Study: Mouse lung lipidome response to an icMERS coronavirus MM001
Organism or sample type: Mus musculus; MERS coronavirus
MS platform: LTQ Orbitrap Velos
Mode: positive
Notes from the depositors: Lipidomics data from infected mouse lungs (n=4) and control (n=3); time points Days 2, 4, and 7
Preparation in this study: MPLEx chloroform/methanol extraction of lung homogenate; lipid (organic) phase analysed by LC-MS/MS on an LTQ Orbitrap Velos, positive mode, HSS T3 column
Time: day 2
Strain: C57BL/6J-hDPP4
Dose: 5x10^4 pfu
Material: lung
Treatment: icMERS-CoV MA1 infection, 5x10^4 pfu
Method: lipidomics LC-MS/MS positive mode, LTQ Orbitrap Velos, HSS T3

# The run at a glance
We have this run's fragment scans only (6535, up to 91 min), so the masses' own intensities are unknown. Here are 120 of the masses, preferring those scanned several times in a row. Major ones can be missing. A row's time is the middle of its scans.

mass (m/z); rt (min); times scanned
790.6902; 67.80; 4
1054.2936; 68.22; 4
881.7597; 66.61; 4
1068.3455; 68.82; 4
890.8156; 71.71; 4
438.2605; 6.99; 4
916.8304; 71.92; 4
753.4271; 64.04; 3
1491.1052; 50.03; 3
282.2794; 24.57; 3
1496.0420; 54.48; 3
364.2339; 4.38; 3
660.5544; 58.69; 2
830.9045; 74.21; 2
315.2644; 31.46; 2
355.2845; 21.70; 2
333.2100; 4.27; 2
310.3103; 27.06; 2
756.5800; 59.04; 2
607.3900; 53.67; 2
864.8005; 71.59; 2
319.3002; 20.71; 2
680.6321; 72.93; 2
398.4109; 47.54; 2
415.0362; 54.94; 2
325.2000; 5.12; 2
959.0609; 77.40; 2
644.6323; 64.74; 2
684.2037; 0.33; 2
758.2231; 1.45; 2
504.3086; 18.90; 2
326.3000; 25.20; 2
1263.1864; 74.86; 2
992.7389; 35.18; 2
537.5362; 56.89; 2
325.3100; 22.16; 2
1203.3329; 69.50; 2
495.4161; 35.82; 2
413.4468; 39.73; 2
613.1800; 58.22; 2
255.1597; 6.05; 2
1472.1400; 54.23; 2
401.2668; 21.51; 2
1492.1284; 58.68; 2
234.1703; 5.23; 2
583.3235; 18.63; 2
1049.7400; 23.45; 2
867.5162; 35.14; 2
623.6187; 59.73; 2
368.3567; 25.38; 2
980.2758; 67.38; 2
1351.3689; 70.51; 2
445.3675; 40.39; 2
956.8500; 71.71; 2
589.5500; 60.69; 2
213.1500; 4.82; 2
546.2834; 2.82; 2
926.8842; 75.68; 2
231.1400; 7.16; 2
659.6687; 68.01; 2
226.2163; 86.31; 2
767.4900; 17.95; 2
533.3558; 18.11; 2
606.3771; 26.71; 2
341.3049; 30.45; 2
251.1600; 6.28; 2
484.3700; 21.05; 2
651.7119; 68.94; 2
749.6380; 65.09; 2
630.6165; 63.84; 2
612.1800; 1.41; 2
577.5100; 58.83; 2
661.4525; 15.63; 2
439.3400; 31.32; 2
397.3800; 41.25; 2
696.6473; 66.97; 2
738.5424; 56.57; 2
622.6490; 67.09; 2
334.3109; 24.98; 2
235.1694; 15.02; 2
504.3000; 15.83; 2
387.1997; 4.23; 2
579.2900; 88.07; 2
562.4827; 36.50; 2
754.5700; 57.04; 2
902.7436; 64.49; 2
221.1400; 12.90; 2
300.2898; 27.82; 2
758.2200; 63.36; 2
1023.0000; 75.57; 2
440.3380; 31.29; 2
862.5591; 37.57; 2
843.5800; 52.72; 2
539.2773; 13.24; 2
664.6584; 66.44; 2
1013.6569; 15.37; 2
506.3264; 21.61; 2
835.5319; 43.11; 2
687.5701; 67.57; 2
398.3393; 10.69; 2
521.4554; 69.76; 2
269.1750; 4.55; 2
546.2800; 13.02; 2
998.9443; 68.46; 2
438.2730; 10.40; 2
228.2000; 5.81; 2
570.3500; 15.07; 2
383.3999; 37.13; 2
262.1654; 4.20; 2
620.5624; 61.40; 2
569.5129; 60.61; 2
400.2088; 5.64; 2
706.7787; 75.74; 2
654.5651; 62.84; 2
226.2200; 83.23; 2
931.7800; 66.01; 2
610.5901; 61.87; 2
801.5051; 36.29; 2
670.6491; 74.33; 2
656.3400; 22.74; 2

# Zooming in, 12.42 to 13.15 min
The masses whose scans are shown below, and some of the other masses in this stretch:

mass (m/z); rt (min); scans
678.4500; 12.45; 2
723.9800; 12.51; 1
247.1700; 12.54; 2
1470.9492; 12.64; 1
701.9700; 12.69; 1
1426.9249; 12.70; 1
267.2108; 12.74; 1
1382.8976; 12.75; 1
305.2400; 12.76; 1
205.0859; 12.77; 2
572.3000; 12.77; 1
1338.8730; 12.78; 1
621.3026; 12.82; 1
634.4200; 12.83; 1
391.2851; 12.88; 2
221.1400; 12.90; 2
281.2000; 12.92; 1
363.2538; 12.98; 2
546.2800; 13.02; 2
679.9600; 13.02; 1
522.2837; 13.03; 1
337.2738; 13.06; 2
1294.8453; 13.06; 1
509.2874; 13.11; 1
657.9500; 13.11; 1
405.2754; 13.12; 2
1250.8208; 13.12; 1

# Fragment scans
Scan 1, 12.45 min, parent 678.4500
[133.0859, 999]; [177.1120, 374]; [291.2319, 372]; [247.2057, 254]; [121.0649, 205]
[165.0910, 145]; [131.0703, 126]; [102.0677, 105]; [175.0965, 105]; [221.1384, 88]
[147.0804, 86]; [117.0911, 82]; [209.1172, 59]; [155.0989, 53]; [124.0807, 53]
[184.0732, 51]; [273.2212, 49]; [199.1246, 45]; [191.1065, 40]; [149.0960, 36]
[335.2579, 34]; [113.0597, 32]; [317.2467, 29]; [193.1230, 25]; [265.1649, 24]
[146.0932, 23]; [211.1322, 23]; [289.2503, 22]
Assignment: Formula candidates: C38H65NO7P+, score 0.19.

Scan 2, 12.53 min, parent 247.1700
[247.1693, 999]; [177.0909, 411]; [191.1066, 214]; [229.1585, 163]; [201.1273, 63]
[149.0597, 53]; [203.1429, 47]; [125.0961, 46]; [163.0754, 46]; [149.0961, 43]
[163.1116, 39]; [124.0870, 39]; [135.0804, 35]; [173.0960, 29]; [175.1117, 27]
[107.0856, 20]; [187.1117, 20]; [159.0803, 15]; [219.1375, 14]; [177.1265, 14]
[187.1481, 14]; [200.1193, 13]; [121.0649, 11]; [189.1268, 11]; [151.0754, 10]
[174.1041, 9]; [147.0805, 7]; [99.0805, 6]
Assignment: The ion is C16H23O2+.
Peaks: 247.1693 C16H23O2+ (precursor); 229.1585 C16H21O+ loss of H2O; 203.1429 C14H19O+ loss of C2H4O; 201.1273 C14H17O+ loss of C2H6O; 191.1066 C12H15O2+ loss of C4H8; 187.1117 C13H15O+ loss of C3H8O; 177.0909 C11H13O2+ loss of C5H10; 175.1117 C12H15O+ loss of C4H8O; 173.0960 C12H13O+ loss of C4H10O; 163.1116 C11H15O+ loss of C5H8O; 163.0754 C10H11O2+ loss of C6H12; 149.0961 C10H13O+ loss of C6H10O; 149.0597 C9H9O2+ loss of C7H14; 135.0804 C9H11O+ loss of C7H12O; 125.0961 C8H13O+ loss of C8H10O; 107.0856 C8H11+ loss of C8H12O2

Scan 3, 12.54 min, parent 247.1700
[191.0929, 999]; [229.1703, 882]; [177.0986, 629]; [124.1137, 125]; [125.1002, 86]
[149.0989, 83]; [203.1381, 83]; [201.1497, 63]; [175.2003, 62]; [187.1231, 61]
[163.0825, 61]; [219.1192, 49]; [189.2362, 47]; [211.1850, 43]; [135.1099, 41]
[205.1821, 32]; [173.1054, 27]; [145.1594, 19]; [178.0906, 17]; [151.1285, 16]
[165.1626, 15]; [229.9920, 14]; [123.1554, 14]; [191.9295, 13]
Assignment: The ion is C16H23O2+. This scan alone may not settle the call. Much of the strong signal is not assigned to this ion.

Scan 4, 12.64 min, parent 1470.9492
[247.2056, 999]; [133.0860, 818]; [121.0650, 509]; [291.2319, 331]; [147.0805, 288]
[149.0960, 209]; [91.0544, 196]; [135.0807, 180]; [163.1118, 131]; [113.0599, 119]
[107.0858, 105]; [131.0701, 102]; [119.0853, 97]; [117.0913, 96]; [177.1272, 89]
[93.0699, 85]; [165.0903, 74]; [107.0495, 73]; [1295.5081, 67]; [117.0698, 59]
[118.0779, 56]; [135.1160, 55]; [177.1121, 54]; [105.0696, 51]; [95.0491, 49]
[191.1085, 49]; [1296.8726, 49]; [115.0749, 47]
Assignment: Small ions: 119.0853 C9H11+, 117.0698 C9H9+, 107.0858 C8H11+, 93.0699 C7H9+, 91.0544 C7H7+. Commonly read as 91.0544 (benzyl or tropylium), though other structures fit.

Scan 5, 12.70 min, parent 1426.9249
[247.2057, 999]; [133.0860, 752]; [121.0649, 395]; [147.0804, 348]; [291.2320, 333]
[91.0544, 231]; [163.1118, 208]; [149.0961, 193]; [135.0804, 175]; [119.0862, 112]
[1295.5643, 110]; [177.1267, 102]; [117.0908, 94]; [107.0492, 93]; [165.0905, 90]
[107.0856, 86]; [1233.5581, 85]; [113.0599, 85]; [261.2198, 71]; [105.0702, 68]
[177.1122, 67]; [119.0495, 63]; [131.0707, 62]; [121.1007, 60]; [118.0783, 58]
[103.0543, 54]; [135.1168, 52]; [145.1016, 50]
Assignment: Small ions: 135.1168 C10H15+, 119.0862 C9H11+, 107.0856 C8H11+, 105.0702 C8H9+, 103.0543 C8H7+, 91.0544 C7H7+. Commonly read as 91.0544 (benzyl or tropylium), though other structures fit.

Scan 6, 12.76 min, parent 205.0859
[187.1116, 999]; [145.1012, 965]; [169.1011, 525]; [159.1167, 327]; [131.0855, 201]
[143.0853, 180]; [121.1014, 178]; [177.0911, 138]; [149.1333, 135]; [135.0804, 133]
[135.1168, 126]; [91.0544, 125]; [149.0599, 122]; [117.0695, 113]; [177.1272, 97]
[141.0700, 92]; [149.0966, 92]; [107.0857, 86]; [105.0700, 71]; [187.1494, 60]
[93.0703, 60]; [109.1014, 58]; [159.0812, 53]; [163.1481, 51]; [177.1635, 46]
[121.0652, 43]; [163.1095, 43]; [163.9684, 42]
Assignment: Best ion formula, uncertain: C12H13O3+.
Peaks: 177.0911 C11H13O2+ loss of CO; 159.0812 C11H11O+ loss of CH2O2; 149.0966 C10H13O+ loss of C2O2; 149.0599 C9H9O2+ loss of C3H4O; 143.0853 C11H11+ loss of CH2O3; 141.0700 C11H9+ loss of CH2O2 + H2O; 135.0804 C9H11O+ loss of C3H2O2; 131.0855 C10H11+ loss of C2H2O3; 121.1014 C9H13+ loss of C3O3; 121.0652 C8H9O+ loss of C4H4O2; 117.0695 C9H9+ loss of C3H4O3; 107.0857 C8H11+ loss of C4H2O3; 105.0700 C8H9+ loss of C4H4O3; 93.0703 C7H9+ loss of C5H4O3; 91.0544 C7H7+ loss of C5H6O3

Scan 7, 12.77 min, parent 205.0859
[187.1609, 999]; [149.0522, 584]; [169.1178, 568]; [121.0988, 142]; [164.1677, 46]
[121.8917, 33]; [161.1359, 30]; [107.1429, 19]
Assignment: Best ion formula, uncertain: C12H13O3+. This scan alone may not settle the call. Much of the strong signal is not assigned to this ion.

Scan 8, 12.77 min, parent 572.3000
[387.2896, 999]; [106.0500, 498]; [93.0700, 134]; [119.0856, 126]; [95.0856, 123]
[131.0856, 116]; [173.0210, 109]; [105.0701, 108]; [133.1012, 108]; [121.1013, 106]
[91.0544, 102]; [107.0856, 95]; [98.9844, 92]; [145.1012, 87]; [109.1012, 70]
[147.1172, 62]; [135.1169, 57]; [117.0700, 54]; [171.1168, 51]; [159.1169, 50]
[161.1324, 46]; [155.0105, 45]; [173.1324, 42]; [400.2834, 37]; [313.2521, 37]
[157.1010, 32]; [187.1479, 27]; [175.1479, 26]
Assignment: Likely the lipid LPS 22:5 (C28H46NO9P, [M+H]+).
Peaks: 387.2896 C25H39O3+ loss of C3H8NO6P; 173.1324 C13H17+; 173.0210 C3H10O6P+; 171.1168 C13H15+; 161.1324 C12H17+; 159.1169 C12H15+; 155.0105 C3H8O5P+; 147.1172 C11H15+; 145.1012 C11H13+; 135.1169 C10H15+; 133.1012 C10H13+; 131.0856 C10H11+; 121.1013 C9H13+; 119.0856 C9H11+; 117.0700 C9H9+; 109.1012 C8H13+; 107.0856 C8H11+; 106.0500 C3H8NO3+; 105.0701 C8H9+; 98.9844 H4O4P+; 95.0856 C7H11+; 93.0700 C7H9+; 91.0544 C7H7+

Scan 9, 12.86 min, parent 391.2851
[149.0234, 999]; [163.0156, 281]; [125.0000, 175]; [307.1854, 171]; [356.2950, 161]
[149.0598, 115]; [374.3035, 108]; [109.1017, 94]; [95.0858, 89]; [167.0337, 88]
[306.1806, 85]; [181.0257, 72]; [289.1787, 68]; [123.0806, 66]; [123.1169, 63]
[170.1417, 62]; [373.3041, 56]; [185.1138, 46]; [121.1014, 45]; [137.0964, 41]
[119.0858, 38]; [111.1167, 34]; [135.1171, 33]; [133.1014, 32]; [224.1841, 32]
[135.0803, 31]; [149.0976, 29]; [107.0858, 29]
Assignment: C24H39O4+; most likely C24H38O4 as [M+H]+. No structure assigned. Class: Benzene and substituted derivatives.
Peaks: 289.1787 C18H25O3+ loss of C6H14O; 167.0337 C8H7O4+; 149.0598 C9H9O2+; 149.0234 C8H5O3+; 137.0964 C9H13O+; 123.1169 C9H15+; 123.0806 C8H11O+; 121.1014 C9H13+; 109.1017 C8H13+; 95.0858 C7H11+

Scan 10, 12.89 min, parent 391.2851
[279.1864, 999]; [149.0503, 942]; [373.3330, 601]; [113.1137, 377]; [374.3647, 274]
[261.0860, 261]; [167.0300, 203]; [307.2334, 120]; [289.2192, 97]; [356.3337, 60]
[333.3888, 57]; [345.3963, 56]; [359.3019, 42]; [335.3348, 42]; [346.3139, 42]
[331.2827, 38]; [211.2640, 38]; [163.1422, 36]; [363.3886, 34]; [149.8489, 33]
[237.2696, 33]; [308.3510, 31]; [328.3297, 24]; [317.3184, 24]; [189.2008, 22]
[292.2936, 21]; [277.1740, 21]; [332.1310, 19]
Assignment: Best ion formula, uncertain: C24H39O4+. This scan alone may not settle the call. Much of the strong signal is not assigned to this ion.

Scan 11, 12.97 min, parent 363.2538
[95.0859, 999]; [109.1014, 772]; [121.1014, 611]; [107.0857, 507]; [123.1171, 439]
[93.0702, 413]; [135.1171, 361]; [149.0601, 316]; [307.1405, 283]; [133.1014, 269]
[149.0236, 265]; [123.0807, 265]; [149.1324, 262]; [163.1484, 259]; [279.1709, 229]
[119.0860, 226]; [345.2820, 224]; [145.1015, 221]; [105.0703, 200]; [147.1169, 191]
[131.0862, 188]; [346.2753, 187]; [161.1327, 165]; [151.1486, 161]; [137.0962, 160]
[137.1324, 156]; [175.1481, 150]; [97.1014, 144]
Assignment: Best ion formula, uncertain: C22H35O4+.
Peaks: 175.1481 C13H19+ loss of C9H16O4; 163.1484 C12H19+; 161.1327 C12H17+; 151.1486 C11H19+; 149.1324 C11H17+; 149.0601 C9H9O2+; 149.0236 C8H5O3+; 147.1169 C11H15+; 145.1015 C11H13+; 137.1324 C10H17+; 137.0962 C9H13O+; 135.1171 C10H15+; 133.1014 C10H13+; 131.0862 C10H11+; 123.1171 C9H15+; 123.0807 C8H11O+; 121.1014 C9H13+; 119.0860 C9H11+; 109.1014 C8H13+; 107.0857 C8H11+; 105.0703 C8H9+; 97.1014 C7H13+; 95.0859 C7H11+; 93.0702 C7H9+

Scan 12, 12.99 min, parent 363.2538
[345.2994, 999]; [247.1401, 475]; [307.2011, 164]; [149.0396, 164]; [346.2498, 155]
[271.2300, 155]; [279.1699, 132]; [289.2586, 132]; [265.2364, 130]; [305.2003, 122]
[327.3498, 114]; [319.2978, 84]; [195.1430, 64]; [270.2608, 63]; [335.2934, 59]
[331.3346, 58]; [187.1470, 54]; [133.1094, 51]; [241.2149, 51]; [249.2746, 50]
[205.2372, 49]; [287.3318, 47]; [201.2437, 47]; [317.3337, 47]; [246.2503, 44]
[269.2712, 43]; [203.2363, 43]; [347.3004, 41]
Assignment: Best ion formula, uncertain: C22H35O4+. This scan alone may not settle the call. Much of the strong signal is not assigned to this ion.

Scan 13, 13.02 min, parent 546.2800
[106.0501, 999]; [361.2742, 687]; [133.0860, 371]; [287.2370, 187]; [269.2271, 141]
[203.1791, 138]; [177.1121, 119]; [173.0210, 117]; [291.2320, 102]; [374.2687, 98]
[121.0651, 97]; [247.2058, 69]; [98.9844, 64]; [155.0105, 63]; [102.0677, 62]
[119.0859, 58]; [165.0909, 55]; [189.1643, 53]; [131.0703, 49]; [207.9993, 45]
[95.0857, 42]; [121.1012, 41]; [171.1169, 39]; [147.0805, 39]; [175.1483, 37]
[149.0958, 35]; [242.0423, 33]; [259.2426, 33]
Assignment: [M+H]+ of LPS 20:4, C26H44NO9P.
Peaks: 374.2687 C23H36NO3+ loss of C3H9O6P; 361.2742 C23H37O3+ loss of C3H8NO6P; 291.2320 C19H31O2+; 287.2370 C20H31O+; 269.2271 C20H29+; 247.2058 C17H27O+; 207.9993 C5H7NO6P+; 203.1791 C15H23+; 189.1643 C14H21+; 177.1121 C8H17O4+; 173.0210 C3H10O6P+; 165.0909 C10H13O2+; 155.0105 C3H8O5P+; 133.0860 C6H13O3+; 131.0703 C6H11O3+; 121.1012 C9H13+; 121.0651 C8H9O+; 119.0859 C9H11+; 106.0501 C3H8NO3+; 98.9844 H4O4P+; 95.0857 C7H11+

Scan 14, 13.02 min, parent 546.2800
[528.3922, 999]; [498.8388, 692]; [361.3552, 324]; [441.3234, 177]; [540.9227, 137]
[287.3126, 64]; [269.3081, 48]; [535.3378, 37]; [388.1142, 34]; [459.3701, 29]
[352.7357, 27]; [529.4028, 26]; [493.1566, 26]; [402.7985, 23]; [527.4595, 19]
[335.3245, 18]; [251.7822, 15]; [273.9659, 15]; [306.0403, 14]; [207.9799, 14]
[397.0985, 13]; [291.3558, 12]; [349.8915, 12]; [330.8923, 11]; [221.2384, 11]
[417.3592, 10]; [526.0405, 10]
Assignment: The ion is C26H45NO9P+. This scan alone may not settle the call. Much of the strong signal is not assigned to this ion.

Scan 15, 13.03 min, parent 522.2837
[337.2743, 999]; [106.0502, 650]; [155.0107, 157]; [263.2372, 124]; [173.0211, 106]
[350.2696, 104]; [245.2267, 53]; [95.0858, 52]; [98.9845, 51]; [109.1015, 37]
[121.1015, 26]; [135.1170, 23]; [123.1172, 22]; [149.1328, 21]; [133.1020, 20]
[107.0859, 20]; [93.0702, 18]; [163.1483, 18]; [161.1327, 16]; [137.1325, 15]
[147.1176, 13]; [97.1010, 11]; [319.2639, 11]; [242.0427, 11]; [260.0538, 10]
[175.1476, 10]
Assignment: Likely the lipid LPS 18:2 (C24H44NO9P, [M+H]+).
Peaks: 350.2696 C21H36NO3+ loss of C3H9O6P; 337.2743 C21H37O3+ loss of C3H8NO6P; 263.2372 C18H31O+; 245.2267 C18H29+; 173.0211 C3H10O6P+; 155.0107 C3H8O5P+; 106.0502 C3H8NO3+; 98.9845 H4O4P+; 95.0858 C7H11+

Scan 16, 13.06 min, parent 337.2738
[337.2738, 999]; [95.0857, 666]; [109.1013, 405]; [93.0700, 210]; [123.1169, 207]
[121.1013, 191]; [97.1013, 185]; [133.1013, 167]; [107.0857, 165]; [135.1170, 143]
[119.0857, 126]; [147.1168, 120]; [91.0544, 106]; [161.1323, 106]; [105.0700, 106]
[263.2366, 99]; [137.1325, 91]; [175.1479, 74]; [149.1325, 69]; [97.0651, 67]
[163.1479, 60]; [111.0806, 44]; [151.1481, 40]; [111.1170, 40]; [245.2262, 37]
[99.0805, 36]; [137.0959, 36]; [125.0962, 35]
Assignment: The ion is C21H37O3+.
Peaks: 337.2738 C21H37O3+ (precursor); 263.2366 C18H31O+ loss of C3H6O2; 245.2262 C18H29+ loss of C3H8O3; 175.1479 C13H19+ loss of C8H18O3; 163.1479 C12H19+ loss of C9H18O3; 161.1323 C12H17+ loss of C9H20O3; 151.1481 C11H19+ loss of C10H18O3; 149.1325 C11H17+ loss of C10H20O3; 147.1168 C11H15+ loss of C10H22O3; 137.1325 C10H17+; 137.0959 C9H13O+; 135.1170 C10H15+; 133.1013 C10H13+; 125.0962 C8H13O+; 123.1169 C9H15+; 121.1013 C9H13+; 119.0857 C9H11+; 111.1170 C8H15+; 111.0806 C7H11O+; 109.1013 C8H13+; 107.0857 C8H11+; 105.0700 C8H9+; 99.0805 C6H11O+; 97.1013 C7H13+; 97.0651 C6H9O+; 95.0857 C7H11+; 93.0700 C7H9+; 91.0544 C7H7+

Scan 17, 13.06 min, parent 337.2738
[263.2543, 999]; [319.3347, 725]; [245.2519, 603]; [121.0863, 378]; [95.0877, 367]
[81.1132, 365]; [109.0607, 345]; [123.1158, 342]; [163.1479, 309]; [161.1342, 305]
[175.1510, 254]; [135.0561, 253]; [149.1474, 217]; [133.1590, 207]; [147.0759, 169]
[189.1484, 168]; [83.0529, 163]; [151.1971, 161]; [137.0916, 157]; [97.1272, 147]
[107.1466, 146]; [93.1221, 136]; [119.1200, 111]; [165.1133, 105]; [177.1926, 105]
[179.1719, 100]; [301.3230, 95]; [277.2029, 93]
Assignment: Best ion formula, uncertain: C21H37O3+. Much of the strong signal is not assigned to this ion.

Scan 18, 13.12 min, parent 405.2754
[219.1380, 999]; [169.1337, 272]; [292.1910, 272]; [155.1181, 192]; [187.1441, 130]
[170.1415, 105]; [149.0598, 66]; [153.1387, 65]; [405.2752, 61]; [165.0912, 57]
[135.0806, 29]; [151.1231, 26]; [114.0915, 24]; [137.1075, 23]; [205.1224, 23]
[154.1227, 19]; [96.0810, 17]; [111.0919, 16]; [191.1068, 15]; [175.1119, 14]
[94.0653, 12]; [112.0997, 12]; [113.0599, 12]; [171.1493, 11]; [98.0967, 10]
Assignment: Best ion formula, uncertain: C23H37N2O4+.
Peaks: 405.2752 C23H37N2O4+ (precursor); 292.1910 C17H26NO3+ loss of C6H11NO; 219.1380 C14H19O2+ loss of C9H18N2O2; 187.1441 C9H19N2O2+; 169.1337 C9H17N2O+; 165.0912 C10H13O2+; 155.1181 C8H15N2O+; 153.1387 C9H17N2+; 149.0598 C9H9O2+

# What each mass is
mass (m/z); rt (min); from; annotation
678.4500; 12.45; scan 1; unlabelled
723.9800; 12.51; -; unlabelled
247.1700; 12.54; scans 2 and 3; C16H23O2+
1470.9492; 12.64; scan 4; unlabelled
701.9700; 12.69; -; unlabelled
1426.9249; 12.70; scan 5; unlabelled
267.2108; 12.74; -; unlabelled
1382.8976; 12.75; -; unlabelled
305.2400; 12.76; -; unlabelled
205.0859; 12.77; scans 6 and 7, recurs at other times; tentatively C12H13O3+ (perhaps background, or a peak's tail)
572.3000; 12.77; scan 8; likely LPS 22:5, C28H46NO9P [M+H]+
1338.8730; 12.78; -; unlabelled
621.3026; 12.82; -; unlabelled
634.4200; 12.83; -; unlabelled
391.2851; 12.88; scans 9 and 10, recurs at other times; probably C24H38O4 [M+H]+ (perhaps background, or a peak's tail)
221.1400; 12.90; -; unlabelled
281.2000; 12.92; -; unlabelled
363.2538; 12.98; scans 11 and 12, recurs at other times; tentatively C22H35O4+ (perhaps background, or a peak's tail)
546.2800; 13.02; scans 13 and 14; LPS 20:4, C26H44NO9P [M+H]+
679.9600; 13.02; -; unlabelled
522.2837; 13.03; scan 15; likely LPS 18:2, C24H44NO9P [M+H]+
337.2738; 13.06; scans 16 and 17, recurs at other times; C21H37O3+ (perhaps background, or a peak's tail)
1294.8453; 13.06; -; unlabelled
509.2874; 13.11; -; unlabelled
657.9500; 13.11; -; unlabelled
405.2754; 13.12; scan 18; tentatively C23H37N2O4+
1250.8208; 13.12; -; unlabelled